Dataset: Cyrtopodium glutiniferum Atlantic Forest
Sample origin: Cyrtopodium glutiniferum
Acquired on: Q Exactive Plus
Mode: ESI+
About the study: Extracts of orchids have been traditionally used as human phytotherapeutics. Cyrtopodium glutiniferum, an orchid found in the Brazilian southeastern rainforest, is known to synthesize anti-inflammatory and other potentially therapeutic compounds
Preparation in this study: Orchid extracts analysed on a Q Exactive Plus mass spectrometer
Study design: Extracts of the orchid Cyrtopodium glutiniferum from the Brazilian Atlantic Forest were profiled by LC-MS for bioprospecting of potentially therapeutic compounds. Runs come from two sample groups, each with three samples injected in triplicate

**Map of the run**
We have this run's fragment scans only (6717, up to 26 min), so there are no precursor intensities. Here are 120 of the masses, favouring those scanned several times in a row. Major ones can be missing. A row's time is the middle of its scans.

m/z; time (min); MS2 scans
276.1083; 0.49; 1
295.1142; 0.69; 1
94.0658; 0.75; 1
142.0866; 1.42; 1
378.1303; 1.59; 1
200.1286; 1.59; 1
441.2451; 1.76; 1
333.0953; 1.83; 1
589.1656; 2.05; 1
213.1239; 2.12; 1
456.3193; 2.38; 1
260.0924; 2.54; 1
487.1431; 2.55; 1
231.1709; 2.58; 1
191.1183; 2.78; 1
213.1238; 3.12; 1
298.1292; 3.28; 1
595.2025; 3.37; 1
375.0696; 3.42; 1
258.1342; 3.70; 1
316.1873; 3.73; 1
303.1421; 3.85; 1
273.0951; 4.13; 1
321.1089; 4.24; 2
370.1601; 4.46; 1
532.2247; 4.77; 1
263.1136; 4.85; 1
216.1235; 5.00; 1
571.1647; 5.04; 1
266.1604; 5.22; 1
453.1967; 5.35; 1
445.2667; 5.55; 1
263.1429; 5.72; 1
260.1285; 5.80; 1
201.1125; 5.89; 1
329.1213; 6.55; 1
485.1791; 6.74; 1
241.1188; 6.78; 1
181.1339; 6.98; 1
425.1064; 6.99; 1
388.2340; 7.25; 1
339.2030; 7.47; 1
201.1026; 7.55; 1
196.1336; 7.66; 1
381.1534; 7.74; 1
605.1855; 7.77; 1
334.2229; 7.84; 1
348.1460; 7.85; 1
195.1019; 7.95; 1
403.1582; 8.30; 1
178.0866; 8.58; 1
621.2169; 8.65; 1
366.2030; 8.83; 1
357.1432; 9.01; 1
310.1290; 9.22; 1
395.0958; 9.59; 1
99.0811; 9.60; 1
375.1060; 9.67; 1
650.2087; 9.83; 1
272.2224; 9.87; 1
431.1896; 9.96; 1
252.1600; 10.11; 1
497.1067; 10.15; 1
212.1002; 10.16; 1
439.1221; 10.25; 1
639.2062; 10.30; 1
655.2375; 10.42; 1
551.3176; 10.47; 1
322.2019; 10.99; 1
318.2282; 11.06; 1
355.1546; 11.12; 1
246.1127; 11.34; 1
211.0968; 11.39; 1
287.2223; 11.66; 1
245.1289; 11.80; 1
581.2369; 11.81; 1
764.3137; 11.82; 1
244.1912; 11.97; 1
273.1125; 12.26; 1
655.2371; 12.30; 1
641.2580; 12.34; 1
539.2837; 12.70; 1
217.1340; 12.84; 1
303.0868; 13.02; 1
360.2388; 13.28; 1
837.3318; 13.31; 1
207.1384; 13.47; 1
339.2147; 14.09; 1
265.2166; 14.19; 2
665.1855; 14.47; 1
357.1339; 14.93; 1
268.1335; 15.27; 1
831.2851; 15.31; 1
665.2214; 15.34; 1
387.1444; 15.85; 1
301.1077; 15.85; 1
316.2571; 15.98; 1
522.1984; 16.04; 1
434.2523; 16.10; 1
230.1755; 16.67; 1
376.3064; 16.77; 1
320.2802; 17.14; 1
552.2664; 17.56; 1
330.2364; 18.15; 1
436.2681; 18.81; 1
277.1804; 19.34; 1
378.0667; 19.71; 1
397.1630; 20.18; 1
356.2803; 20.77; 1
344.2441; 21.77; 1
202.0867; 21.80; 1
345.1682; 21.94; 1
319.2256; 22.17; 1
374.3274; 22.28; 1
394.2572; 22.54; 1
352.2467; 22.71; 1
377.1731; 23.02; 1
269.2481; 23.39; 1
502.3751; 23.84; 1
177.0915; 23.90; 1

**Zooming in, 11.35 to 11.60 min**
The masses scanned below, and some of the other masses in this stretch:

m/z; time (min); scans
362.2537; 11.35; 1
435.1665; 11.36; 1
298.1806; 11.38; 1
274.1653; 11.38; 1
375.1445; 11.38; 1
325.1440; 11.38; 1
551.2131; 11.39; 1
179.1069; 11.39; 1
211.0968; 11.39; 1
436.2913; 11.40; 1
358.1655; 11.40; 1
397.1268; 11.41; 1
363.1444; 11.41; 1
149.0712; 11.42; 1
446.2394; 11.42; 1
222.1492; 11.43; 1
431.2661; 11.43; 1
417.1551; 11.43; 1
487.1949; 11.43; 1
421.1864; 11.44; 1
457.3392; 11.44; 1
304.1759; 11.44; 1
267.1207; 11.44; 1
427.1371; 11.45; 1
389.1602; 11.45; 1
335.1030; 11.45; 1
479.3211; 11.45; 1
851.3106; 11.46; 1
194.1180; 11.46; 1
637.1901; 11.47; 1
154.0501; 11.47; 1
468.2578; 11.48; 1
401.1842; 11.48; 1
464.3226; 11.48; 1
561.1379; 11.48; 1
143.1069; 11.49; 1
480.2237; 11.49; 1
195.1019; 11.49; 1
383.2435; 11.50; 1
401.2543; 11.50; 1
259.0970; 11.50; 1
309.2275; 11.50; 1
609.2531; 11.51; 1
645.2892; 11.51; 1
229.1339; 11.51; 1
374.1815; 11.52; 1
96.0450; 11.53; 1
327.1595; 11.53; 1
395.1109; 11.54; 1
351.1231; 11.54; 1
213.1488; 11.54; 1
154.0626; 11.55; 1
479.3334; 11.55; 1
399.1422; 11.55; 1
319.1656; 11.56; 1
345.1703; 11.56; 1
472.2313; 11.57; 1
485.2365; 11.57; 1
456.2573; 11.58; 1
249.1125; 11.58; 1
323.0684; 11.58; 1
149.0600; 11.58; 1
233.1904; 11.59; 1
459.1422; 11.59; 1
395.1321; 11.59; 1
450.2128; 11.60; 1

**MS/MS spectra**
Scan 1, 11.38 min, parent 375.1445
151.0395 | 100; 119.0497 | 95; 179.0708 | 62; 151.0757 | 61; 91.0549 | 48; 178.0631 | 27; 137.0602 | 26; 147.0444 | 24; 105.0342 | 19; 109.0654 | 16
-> Ion C20H23O7+, likely [M+H]+ of C20H22O7; structure open. Confidence 0.88.
Annotated peaks: 91.0549 C7H7+ | 105.0342 C7H5O+ | 109.0654 C7H9O+ | 119.0497 C8H7O+ | 137.0602 C8H9O2+ | 147.0444 C9H7O2+ | 151.0395 C8H7O3+ | 151.0757 C9H11O2+ | 178.0631 C10H10O3+• | 179.0708 C10H11O3+ (loss of C10H12O4)

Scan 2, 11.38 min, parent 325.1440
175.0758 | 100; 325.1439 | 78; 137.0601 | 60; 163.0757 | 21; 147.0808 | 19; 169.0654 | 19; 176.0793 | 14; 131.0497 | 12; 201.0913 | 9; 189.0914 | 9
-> Ion formula C20H21O4+; adduct and structure open. Confidence 0.99.
Annotated peaks: 131.0497 C9H7O+ (loss of C11H14O3) | 137.0601 C8H9O2+ (loss of C12H12O2) | 147.0808 C10H11O+ (loss of C10H10O3) | 163.0757 C10H11O2+ (loss of C10H10O2) | 169.0654 C12H9O+ (loss of C8H12O3) | 175.0758 C11H11O2+ (loss of C9H10O2) | 189.0914 C12H13O2+ (loss of C8H8O2) | 201.0913 C13H13O2+ (loss of C7H8O2) | 325.1439 C20H21O4+ precursor
Candidates for C20H22O5 [M+H-H2O]+, with the chance of each: COc1cc(C=CCOCC=Cc2ccc(O)c(OC)c2)ccc1O (0.10) | COc1cc(C2CCc3cc(C=CCO)cc(OC)c3O2)ccc1O (0.05) | none of these (0.85)

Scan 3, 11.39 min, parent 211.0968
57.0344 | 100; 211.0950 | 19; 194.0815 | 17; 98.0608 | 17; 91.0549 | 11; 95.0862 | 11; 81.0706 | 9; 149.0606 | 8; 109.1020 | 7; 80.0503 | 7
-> Ion C11H15O4+, likely [M+H]+ of C11H14O4; structure open. Confidence 0.74.
Annotated peaks: 57.0344 C3H5O+ (loss of C8H10O3) | 81.0706 C6H9+ (loss of C5H6O4) | 91.0549 C7H7+ (loss of C4H8O4) | 95.0862 C7H11+ (loss of C4H4O4) | 109.1020 C8H13+ (loss of C3H2O4) | 149.0606 C9H9O2+ (loss of C2H6O2)

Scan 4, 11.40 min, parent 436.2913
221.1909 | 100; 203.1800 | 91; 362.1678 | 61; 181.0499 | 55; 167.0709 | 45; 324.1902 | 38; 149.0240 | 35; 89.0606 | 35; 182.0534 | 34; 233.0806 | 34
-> Ion C21H42NO8+, likely [M+NH4]+ of C21H38O8; structure open. This scan alone may not settle the call. Confidence 0.92.
Annotated peaks: 89.0606 C4H9O2+ | 149.0240 C8H5O3+ | 167.0709 C9H11O3+ | 181.0499 C9H9O4+ | 203.1800 C15H23+ | 221.1909 C15H25O+

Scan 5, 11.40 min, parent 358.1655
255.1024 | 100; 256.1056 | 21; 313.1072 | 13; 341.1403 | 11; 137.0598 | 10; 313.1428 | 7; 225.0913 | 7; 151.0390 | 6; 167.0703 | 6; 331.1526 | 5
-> Best ion formula, uncertain: C20H24NO5+. Confidence 0.75.
Annotated peaks: 137.0598 C8H9O2+ | 151.0390 C8H7O3+ | 167.0703 C9H11O3+ (loss of C11H13NO2) | 225.0913 C15H13O2+ (loss of C5H11NO3) | 255.1024 C16H15O3+ (loss of C4H9NO2) | 341.1403 C20H21O5+ (loss of NH3)

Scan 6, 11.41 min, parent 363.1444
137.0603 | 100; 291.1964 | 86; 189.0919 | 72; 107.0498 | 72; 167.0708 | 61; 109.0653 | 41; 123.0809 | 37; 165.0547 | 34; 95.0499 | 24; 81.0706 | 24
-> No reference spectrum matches. No confident formula. Fragments with one fitting formula: 123.0809 C8H11O+, 109.0653 C7H9O+, 107.0498 C7H7O+, 95.0499 C6H7O+, 81.0706 C6H9+.

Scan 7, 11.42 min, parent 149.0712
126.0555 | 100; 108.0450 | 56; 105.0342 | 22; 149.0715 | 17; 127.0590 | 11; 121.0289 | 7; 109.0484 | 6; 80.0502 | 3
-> Best ion formula, uncertain: C8H9N2O+.

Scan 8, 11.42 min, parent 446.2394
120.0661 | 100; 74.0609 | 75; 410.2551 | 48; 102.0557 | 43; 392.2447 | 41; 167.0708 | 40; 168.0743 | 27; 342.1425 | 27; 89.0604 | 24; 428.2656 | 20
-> Best ion formula, uncertain: C21H36NO9+. Confidence 0.65.
Annotated peaks: 74.0609 C3H8NO+ | 89.0604 C4H9O2+ | 102.0557 C4H8NO2+ | 120.0661 C4H10NO3+ | 167.0708 C9H11O3+

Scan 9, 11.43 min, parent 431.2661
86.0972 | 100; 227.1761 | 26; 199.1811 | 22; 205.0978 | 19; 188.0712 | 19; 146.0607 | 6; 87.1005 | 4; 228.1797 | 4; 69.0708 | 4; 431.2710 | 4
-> Ion C23H35N4O4+, likely [M+H]+ of C23H34N4O4; structure open. Confidence 0.99. Likely class: Polypeptides.
Annotated peaks: 86.0972 C5H12N+ | 146.0607 C9H8NO+ | 188.0712 C11H10NO2+ | 199.1811 C11H23N2O+ | 205.0978 C11H13N2O2+ | 227.1761 C12H23N2O2+ | 431.2710 C23H35N4O4+ precursor
Candidates for C23H34N4O4 [M+H]+, with the chance of each: CC(C)CC(N)C(=O)NC(CC(C)C)C(=O)NC(Cc1c[nH]c2ccccc12)C(=O)O (0.17) | CCC(C)C(N)C(=O)NC(CC(C)C)C(=O)NC(Cc1c[nH]c2ccccc12)C(=O)O (0.12) | CCC(C)C(NC(=O)C(N)CC(C)C)C(=O)NC(Cc1c[nH]c2ccccc12)C(=O)O (0.10) | CCC(C)C(N)C(=O)NC(C(=O)NC(Cc1c[nH]c2ccccc12)C(=O)O)C(C)CC (0.08) | none of these (0.53)

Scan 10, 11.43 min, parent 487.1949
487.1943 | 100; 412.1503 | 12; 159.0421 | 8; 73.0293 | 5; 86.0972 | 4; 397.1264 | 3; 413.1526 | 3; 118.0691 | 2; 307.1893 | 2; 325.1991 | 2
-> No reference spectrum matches. No confident formula. Fragments with one fitting formula: 86.0972 C5H12N+, 73.0293 C3H5O2+.

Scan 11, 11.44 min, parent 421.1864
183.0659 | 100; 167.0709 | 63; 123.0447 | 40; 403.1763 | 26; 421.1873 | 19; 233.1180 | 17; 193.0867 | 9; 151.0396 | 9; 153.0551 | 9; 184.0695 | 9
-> Ion C22H29O8+, likely [M+H]+ of C22H28O8; structure open. Confidence 0.93.
Annotated peaks: 123.0447 C7H7O2+ | 151.0396 C8H7O3+ | 153.0551 C8H9O3+ | 167.0709 C9H11O3+ | 183.0659 C9H11O4+ | 193.0867 C11H13O3+ | 233.1180 C14H17O3+ (loss of C8H12O5) | 403.1763 C22H27O7+ (loss of H2O) | 421.1873 C22H29O8+ precursor
Candidates for C22H28O8 [M+H]+, with the chance of each: COc1cc(CC2COCC2Cc2cc(OC)c(O)c(OC)c2O)cc(OC)c1O (in silico) (0.16) | none of these (0.84)

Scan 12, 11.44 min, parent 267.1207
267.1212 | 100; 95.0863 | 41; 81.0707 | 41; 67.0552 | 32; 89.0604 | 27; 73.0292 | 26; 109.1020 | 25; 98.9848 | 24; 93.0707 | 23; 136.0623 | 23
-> Best ion formula, uncertain: C12H20NaO5+. Another ion of the same compound would help confirm this. Confidence 0.63.
Annotated peaks: 67.0552 C5H7+ | 73.0292 C3H5O2+ (loss of C9H15NaO3) | 81.0707 C6H9+ (loss of C6H11NaO5) | 89.0604 C4H9O2+ (loss of C8H11NaO3) | 93.0707 C7H9+ (loss of C5H11NaO5) | 95.0863 C7H11+ (loss of C5H9NaO5) | 109.1020 C8H13+ (loss of C4H7NaO5) | 267.1212 C12H20NaO5+ precursor

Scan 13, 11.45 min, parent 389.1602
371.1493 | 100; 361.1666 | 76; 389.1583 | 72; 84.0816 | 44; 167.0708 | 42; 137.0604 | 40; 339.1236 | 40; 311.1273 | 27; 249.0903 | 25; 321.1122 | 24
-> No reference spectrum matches. No confident formula. Precursor loses CO to 361.1666. Fragments with one fitting formula: 137.0604 C8H9O2+, 84.0816 C5H10N+.

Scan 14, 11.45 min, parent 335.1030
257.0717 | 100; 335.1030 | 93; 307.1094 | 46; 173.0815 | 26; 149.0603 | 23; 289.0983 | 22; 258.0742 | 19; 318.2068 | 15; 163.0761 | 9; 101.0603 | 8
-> [M+H]+ of C19H14N2O4; best candidate, uncertain: COc1cc(-c2nc(C(=O)O)cc3c2[nH]c2ccccc23)ccc1O. Confidence 0.56.
Annotated peaks: 149.0603 C9H9O2+ (loss of C10H6N2O2) | 257.0717 C17H9N2O+ (loss of C2H6O3) | 289.0983 C18H13N2O2+ (loss of CH2O2) | 307.1094 C18H15N2O3+ (loss of CO) | 335.1030 C19H15N2O4+ precursor
Candidates for C19H14N2O4 [M+H]+, with the chance of each: COc1cc(-c2nc(C(=O)O)cc3c2[nH]c2ccccc23)ccc1O (0.56) | none of these (0.44)

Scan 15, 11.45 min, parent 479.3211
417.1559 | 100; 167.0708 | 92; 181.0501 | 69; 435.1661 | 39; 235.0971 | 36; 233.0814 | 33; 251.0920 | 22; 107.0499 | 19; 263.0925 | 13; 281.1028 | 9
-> Ion C23H44N4NaO5+, likely [M+Na]+ of C23H44N4O5; structure open. Another ion of the same compound would help confirm this. Confidence 0.92.
Annotated peaks: 107.0499 C7H7O+ | 167.0708 C9H11O3+

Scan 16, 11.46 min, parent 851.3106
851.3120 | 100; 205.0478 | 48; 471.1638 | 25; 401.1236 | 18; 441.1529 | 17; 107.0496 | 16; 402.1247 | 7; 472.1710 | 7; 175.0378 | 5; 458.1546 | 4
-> Best ion formula, uncertain: C42H52NaO17+. Confidence 0.69.
Annotated peaks: 107.0496 C7H7O+ | 175.0378 C8H8NaO3+ | 205.0478 C9H10NaO4+ | 401.1236 C19H22NaO8+ | 851.3120 C42H52NaO17+ precursor

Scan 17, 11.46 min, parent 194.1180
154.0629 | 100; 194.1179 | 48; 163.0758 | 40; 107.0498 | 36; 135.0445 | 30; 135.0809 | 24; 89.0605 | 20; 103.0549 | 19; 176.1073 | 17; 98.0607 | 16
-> Ion formula C11H16NO2+; adduct and structure open. Confidence 0.99.
Annotated peaks: 98.0607 C5H8NO+ (loss of C6H8O) | 103.0549 C8H7+ (loss of C3H9NO2) | 107.0498 C7H7O+ (loss of C4H9NO) | 135.0445 C8H7O2+ (loss of C3H9N) | 135.0809 C9H11O+ (loss of C2H5NO) | 163.0758 C10H11O2+ (loss of CH5N) | 176.1073 C11H14NO+ (loss of H2O) | 194.1179 C11H16NO2+ precursor

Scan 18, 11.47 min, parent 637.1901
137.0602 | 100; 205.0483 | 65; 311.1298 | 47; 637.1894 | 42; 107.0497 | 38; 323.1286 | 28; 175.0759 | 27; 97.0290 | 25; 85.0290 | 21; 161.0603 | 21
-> Ion C31H34NaO13+, likely [M+Na]+ of C31H34O13; structure open. This scan alone may not settle the call. Confidence 0.86.
Annotated peaks: 85.0290 C4H5O2+ | 97.0290 C5H5O2+ | 107.0497 C7H7O+ | 137.0602 C8H9O2+ | 161.0603 C10H9O2+ | 175.0759 C11H11O2+ | 205.0483 C9H10NaO4+ | 311.1298 C19H19O4+ | 637.1894 C31H34NaO13+ precursor

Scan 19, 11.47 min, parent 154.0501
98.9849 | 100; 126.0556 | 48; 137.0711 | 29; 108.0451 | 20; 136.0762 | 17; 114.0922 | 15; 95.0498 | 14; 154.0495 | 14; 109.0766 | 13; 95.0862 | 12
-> Ion C7H8NO3+, likely [M+H]+ of C7H7NO3; structure open. Some main peaks are unassigned, so the spectrum may be mixed.

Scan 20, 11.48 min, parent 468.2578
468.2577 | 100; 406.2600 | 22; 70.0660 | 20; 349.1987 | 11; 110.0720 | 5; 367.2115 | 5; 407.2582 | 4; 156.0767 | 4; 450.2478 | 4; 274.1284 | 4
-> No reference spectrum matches. No confident formula. Precursor loses H2O to 450.2478. Fragments with one fitting formula: 110.0720 C5H8N3+, 70.0660 C4H8N+.

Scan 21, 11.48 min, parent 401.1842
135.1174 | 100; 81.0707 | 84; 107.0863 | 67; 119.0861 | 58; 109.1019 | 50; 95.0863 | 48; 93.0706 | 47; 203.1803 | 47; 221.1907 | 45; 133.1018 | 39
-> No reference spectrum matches. Formula candidates: C16H33O9S+, score 0.46; C18H30N2O6P+, score 0.12. Fragments with one fitting formula: 135.1174 C10H15+, 133.1018 C10H13+, 119.0861 C9H11+, 109.1019 C8H13+, 107.0863 C8H11+, 95.0863 C7H11+, 93.0706 C7H9+, 81.0707 C6H9+.

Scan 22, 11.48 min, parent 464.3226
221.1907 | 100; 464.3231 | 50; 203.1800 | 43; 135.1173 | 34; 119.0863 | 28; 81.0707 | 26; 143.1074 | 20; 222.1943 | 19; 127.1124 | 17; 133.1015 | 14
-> Ion C23H46NO8+, likely [M+NH4]+ of C23H42O8; structure open. Confidence 0.96.
Annotated peaks: 81.0707 C6H9+ | 119.0863 C9H11+ | 127.1124 C8H15O+ | 133.1015 C10H13+ | 135.1173 C10H15+ | 143.1074 C8H15O2+ | 203.1800 C15H23+ | 221.1907 C15H25O+ | 464.3231 C23H46NO8+ precursor

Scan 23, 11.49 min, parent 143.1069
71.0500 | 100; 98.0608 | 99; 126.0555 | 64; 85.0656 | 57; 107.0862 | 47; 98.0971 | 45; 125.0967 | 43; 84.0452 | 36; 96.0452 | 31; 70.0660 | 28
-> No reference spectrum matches. No confident formula. Precursor loses H2O to 125.0967, 2 H2O to 107.0862. Fragments with one fitting formula: 125.0967 C8H13O+, 98.0971 C6H12N+, 98.0608 C5H8NO+, 85.0656 C5H9O+, 84.0452 C4H6NO+, 71.0500 C4H7O+, 70.0660 C4H8N+.

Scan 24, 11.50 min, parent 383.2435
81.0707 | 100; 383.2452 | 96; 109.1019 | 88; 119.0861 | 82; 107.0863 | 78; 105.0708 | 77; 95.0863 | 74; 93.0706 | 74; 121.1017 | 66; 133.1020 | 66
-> Ion formula C21H35O6+; adduct and structure open. Confidence 0.99. Likely class: Prenol lipids.
Annotated peaks: 81.0707 C6H9+ | 93.0706 C7H9+ | 95.0863 C7H11+ | 105.0708 C8H9+ | 107.0863 C8H11+ | 109.1019 C8H13+ | 119.0861 C9H11+ | 121.1017 C9H13+ | 133.1020 C10H13+ | 383.2452 C21H35O6+ precursor

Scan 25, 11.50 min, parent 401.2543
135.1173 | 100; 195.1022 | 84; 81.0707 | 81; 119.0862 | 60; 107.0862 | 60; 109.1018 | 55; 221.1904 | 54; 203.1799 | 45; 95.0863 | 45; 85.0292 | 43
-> Ion C21H37O7+, likely [M+H]+ of C21H36O7; structure open. Confidence 0.74.
Annotated peaks: 81.0707 C6H9+ | 85.0292 C4H5O2+ | 95.0863 C7H11+ | 107.0862 C8H11+ | 109.1018 C8H13+ | 119.0862 C9H11+ | 135.1173 C10H15+ | 195.1022 C11H15O3+ | 203.1799 C15H23+ (loss of C6H14O7) | 221.1904 C15H25O+ (loss of C6H12O6)

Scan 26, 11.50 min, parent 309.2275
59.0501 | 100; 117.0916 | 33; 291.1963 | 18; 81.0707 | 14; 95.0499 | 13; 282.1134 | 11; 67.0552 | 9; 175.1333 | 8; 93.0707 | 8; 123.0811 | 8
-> Ion C15H33O6+, likely [M+H]+ of C15H32O6; structure open. Confidence 0.98. Likely class: Organooxygen compounds.
Annotated peaks: 59.0501 C3H7O+ | 67.0552 C5H7+ | 81.0707 C6H9+ | 93.0707 C7H9+ | 95.0499 C6H7O+ | 117.0916 C6H13O2+ (loss of C9H20O4) | 123.0811 C8H11O+ | 175.1333 C9H19O3+ (loss of C6H14O3)
Candidates for C15H32O6 [M+H]+, with the chance of each: PPG (5), CC(O)COC(C)COC(C)COC(C)COC(C)CO (0.15) | none of these (0.85)

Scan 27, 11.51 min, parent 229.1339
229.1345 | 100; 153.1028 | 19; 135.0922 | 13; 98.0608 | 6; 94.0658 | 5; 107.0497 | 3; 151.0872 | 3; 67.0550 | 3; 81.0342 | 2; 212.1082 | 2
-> [M+H]+ of C14H16N2O; best candidate, uncertain: Bacillipyrazine A, Cc1nc(C)c(Cc2ccc(O)cc2)nc1C. Confidence 0.65.
Annotated peaks: 67.0550 C5H7+ (loss of C9H10N2O) | 81.0342 C5H5O+ (loss of C9H12N2) | 94.0658 C6H8N+ (loss of C8H9NO) | 98.0608 C5H8NO+ (loss of C9H9N) | 107.0497 C7H7O+ (loss of C7H10N2) | 135.0922 C8H11N2+ (loss of C6H6O) | 151.0872 C8H11N2O+ (loss of C6H6) | 153.1028 C8H13N2O+ (loss of C6H4) | 212.1082 C14H14NO+ (loss of NH3) | 229.1345 C14H17N2O+ precursor
Candidates for C14H16N2O [M+H]+, with the chance of each: Bacillipyrazine A, Cc1nc(C)c(Cc2ccc(O)cc2)nc1C (0.65) | none of these (0.35)

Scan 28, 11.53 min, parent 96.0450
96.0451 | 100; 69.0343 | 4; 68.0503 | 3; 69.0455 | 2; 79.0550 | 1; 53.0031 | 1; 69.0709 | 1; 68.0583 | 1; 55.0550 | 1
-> Best ion formula, uncertain: C5H6NO+. Confidence 0.57.
Annotated peaks: 53.0031 C3HO+ (loss of C2H5N) | 68.0503 C4H6N+ (loss of CO) | 69.0343 C4H5O+ (loss of HCN) | 96.0451 C5H6NO+ precursor

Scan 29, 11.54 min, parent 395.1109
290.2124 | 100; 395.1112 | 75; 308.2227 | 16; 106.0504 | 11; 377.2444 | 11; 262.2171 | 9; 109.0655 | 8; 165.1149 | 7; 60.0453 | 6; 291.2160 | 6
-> Ion formula C17H24KO8+; adduct and structure open. Another ion of the same compound would help confirm this.

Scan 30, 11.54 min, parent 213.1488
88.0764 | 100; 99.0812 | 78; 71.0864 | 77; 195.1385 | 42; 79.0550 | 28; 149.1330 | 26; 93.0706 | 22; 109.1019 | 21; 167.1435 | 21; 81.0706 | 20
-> Ion C12H21O3+, likely [M+H]+ of C12H20O3; structure open. Confidence 0.77.
Annotated peaks: 71.0864 C5H11+ (loss of C7H10O3) | 79.0550 C6H7+ (loss of C6H14O3) | 81.0706 C6H9+ (loss of C6H12O3) | 93.0706 C7H9+ (loss of C5H12O3) | 99.0812 C6H11O+ (loss of C6H10O2) | 109.1019 C8H13+ (loss of C4H8O3) | 149.1330 C11H17+ (loss of CH2O2 + H2O) | 167.1435 C11H19O+ (loss of CH2O2) | 195.1385 C12H19O2+ (loss of H2O)

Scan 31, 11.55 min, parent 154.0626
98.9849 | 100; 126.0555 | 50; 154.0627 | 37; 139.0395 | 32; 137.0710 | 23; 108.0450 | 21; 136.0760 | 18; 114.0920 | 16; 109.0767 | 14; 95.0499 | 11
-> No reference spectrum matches. No confident formula. Fragments with one fitting formula: 139.0395 C7H7O3+, 126.0555 C6H8NO2+, 108.0450 C6H6NO+, 95.0499 C6H7O+.

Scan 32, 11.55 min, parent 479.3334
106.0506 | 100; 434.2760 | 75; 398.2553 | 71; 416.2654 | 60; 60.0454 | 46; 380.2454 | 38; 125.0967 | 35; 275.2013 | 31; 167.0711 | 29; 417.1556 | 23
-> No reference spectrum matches. No confident formula. Precursor loses C2H7N to 434.2760. Fragments with one fitting formula: 125.0967 C8H13O+, 106.0506 C3H8NO3+.

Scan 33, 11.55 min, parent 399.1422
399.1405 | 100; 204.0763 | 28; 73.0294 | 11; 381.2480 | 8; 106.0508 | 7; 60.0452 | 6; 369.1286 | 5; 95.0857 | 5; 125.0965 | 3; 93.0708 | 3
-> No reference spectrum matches. No confident formula. Fragments with one fitting formula: 125.0965 C8H13O+, 106.0508 C3H8NO3+, 95.0857 C7H11+, 93.0708 C7H9+.

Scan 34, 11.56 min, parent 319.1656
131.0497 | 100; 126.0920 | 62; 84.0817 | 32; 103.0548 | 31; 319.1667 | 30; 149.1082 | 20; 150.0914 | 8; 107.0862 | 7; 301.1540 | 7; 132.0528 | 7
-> Ion C17H23N2O4+, likely [M+H]+ of C17H22N2O4; structure open. Confidence 0.84.
Annotated peaks: 84.0817 C5H10N+ | 103.0548 C8H7+ | 107.0862 C8H11+ | 126.0920 C7H12NO+ (loss of C10H11NO3) | 131.0497 C9H7O+ (loss of C8H16N2O3) | 149.1082 C9H13N2+ (loss of C8H10O4) | 150.0914 C9H12NO+ (loss of C8H11NO3) | 319.1667 C17H23N2O4+ precursor
Candidates for C17H22N2O4 [M+H]+, with the chance of each: CC(=O)NCCCCC(NC(=O)C=Cc1ccccc1)C(=O)O (in silico) (0.11) | CC(=O)NC(CCCCNC(=O)C=Cc1ccccc1)C(=O)O (in silico) (0.08) | none of these (0.81)

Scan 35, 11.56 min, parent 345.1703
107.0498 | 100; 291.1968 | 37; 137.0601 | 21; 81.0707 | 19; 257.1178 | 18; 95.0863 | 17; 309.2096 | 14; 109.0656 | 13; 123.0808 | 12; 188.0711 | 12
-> Ion C20H25O5+, likely [M+H]+ of C20H24O5; structure open. Confidence 0.93.
Annotated peaks: 81.0707 C6H9+ | 95.0863 C7H11+ | 107.0498 C7H7O+ | 109.0656 C7H9O+ | 123.0808 C8H11O+ | 137.0601 C8H9O2+ | 257.1178 C16H17O3+ (loss of C4H8O2)

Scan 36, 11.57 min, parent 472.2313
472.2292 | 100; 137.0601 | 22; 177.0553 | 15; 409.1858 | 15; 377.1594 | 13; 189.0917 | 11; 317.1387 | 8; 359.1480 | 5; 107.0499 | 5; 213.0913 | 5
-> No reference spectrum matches. No confident formula. Fragments with one fitting formula: 107.0499 C7H7O+.

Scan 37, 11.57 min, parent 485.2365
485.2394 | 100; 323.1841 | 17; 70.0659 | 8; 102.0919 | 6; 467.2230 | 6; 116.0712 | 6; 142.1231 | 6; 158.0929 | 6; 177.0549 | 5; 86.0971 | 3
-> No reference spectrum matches. Formula candidates: C20H33N6O8+, score 0.09. Precursor loses C6H10O5 to 323.1841. Fragments with one fitting formula: 158.0929 C6H12N3O2+, 142.1231 C8H16NO+, 116.0712 C5H10NO2+, 102.0919 C5H12NO+, 86.0971 C5H12N+, 70.0659 C4H8N+.

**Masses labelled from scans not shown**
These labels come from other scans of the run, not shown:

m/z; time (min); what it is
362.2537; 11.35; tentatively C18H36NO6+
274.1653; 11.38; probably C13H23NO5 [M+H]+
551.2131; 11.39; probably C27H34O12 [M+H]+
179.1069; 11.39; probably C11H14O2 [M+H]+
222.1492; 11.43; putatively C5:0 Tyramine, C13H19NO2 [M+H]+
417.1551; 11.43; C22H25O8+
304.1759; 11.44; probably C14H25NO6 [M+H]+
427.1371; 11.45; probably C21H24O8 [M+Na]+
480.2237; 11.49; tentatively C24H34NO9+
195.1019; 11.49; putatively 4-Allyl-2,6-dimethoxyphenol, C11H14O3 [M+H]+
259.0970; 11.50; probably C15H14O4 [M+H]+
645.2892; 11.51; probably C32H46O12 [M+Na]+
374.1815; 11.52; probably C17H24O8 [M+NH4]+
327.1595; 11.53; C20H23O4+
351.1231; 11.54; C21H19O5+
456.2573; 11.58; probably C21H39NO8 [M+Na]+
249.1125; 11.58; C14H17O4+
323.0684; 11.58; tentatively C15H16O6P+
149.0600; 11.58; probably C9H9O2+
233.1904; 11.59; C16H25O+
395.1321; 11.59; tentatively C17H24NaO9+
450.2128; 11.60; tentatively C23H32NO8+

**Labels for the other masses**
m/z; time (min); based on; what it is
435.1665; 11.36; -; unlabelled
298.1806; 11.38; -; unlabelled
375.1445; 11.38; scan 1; probably C20H22O7 [M+H]+
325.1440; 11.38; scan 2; C20H21O4+
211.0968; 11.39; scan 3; probably C11H14O4 [M+H]+
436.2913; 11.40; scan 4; probably C21H38O8 [M+NH4]+
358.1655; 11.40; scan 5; tentatively C20H24NO5+
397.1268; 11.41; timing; probably [M+Na]+ of the molecule that gives 375.1445 (C20H22O7)
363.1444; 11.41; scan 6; unlabelled
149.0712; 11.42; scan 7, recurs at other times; tentatively C8H9N2O+ (perhaps background, or a peak's tail)
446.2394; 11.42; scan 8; tentatively C21H36NO9+
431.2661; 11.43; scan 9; probably C23H34N4O4 [M+H]+
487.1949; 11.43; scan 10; unlabelled
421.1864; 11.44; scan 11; probably C22H28O8 [M+H]+
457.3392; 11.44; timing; probably [M+H]+ of the molecule that gives 479.3211 (C23H44N4O5)
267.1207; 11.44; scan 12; tentatively C12H20NaO5+
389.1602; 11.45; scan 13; unlabelled
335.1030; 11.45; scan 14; tentatively COc1cc(-c2nc(C(=O)O)cc3c2[nH]c2ccccc23)ccc1O, C19H14N2O4 [M+H]+
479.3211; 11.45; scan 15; probably C23H44N4O5 [M+Na]+
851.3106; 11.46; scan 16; tentatively C42H52NaO17+
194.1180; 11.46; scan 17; C11H16NO2+
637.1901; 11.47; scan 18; probably C31H34O13 [M+Na]+
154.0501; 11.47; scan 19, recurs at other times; probably C7H7NO3 [M+H]+ (the spectrum may be mixed) (perhaps background, or a peak's tail)
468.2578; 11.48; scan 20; unlabelled
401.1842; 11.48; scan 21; unlabelled
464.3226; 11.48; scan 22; probably C23H42O8 [M+NH4]+
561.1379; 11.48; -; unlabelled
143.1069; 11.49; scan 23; unlabelled
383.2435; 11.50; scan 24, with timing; probably [M+H-H2O]+ of the molecule that gives 401.2543 (C21H36O7)
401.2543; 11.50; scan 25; probably C21H36O7 [M+H]+
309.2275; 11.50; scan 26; probably C15H32O6 [M+H]+
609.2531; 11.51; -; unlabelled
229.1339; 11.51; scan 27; tentatively Bacillipyrazine A, C14H16N2O [M+H]+
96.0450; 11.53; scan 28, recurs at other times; tentatively C5H6NO+ (perhaps background, or a peak's tail)
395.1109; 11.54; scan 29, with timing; probably [M+K]+ of the molecule that gives 374.1815 (C17H24O8)
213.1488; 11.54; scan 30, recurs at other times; probably C12H20O3 [M+H]+ (perhaps background, or a peak's tail)
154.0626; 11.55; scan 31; unlabelled
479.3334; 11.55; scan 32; unlabelled
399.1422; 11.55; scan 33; unlabelled
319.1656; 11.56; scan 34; probably C17H22N2O4 [M+H]+
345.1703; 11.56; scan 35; probably C20H24O5 [M+H]+
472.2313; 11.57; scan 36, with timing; probably [M+K]+ of the molecule that gives 456.2573 (C21H39NO8)
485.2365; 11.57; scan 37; unlabelled
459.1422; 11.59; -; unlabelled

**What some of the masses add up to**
- At 11.38 min, 2 masses probably come from one molecule, C20H22O7: 375.1445 [M+H]+ and 397.1268 [M+Na]+.
- At 11.45 min, 2 masses probably come from one molecule, C23H44N4O5: 479.3211 [M+Na]+ and 457.3392 [M+H]+.
- At 11.50 min, 2 masses probably come from one molecule, C21H36O7: 401.2543 [M+H]+ and 383.2435 [M+H-H2O]+.
- At 11.52 min, 2 masses probably come from one molecule, C17H24O8: 374.1815 [M+NH4]+ and 395.1109 [M+K]+.
- At 11.58 min, 2 masses probably come from one molecule, C21H39NO8: 456.2573 [M+Na]+ and 472.2313 [M+K]+.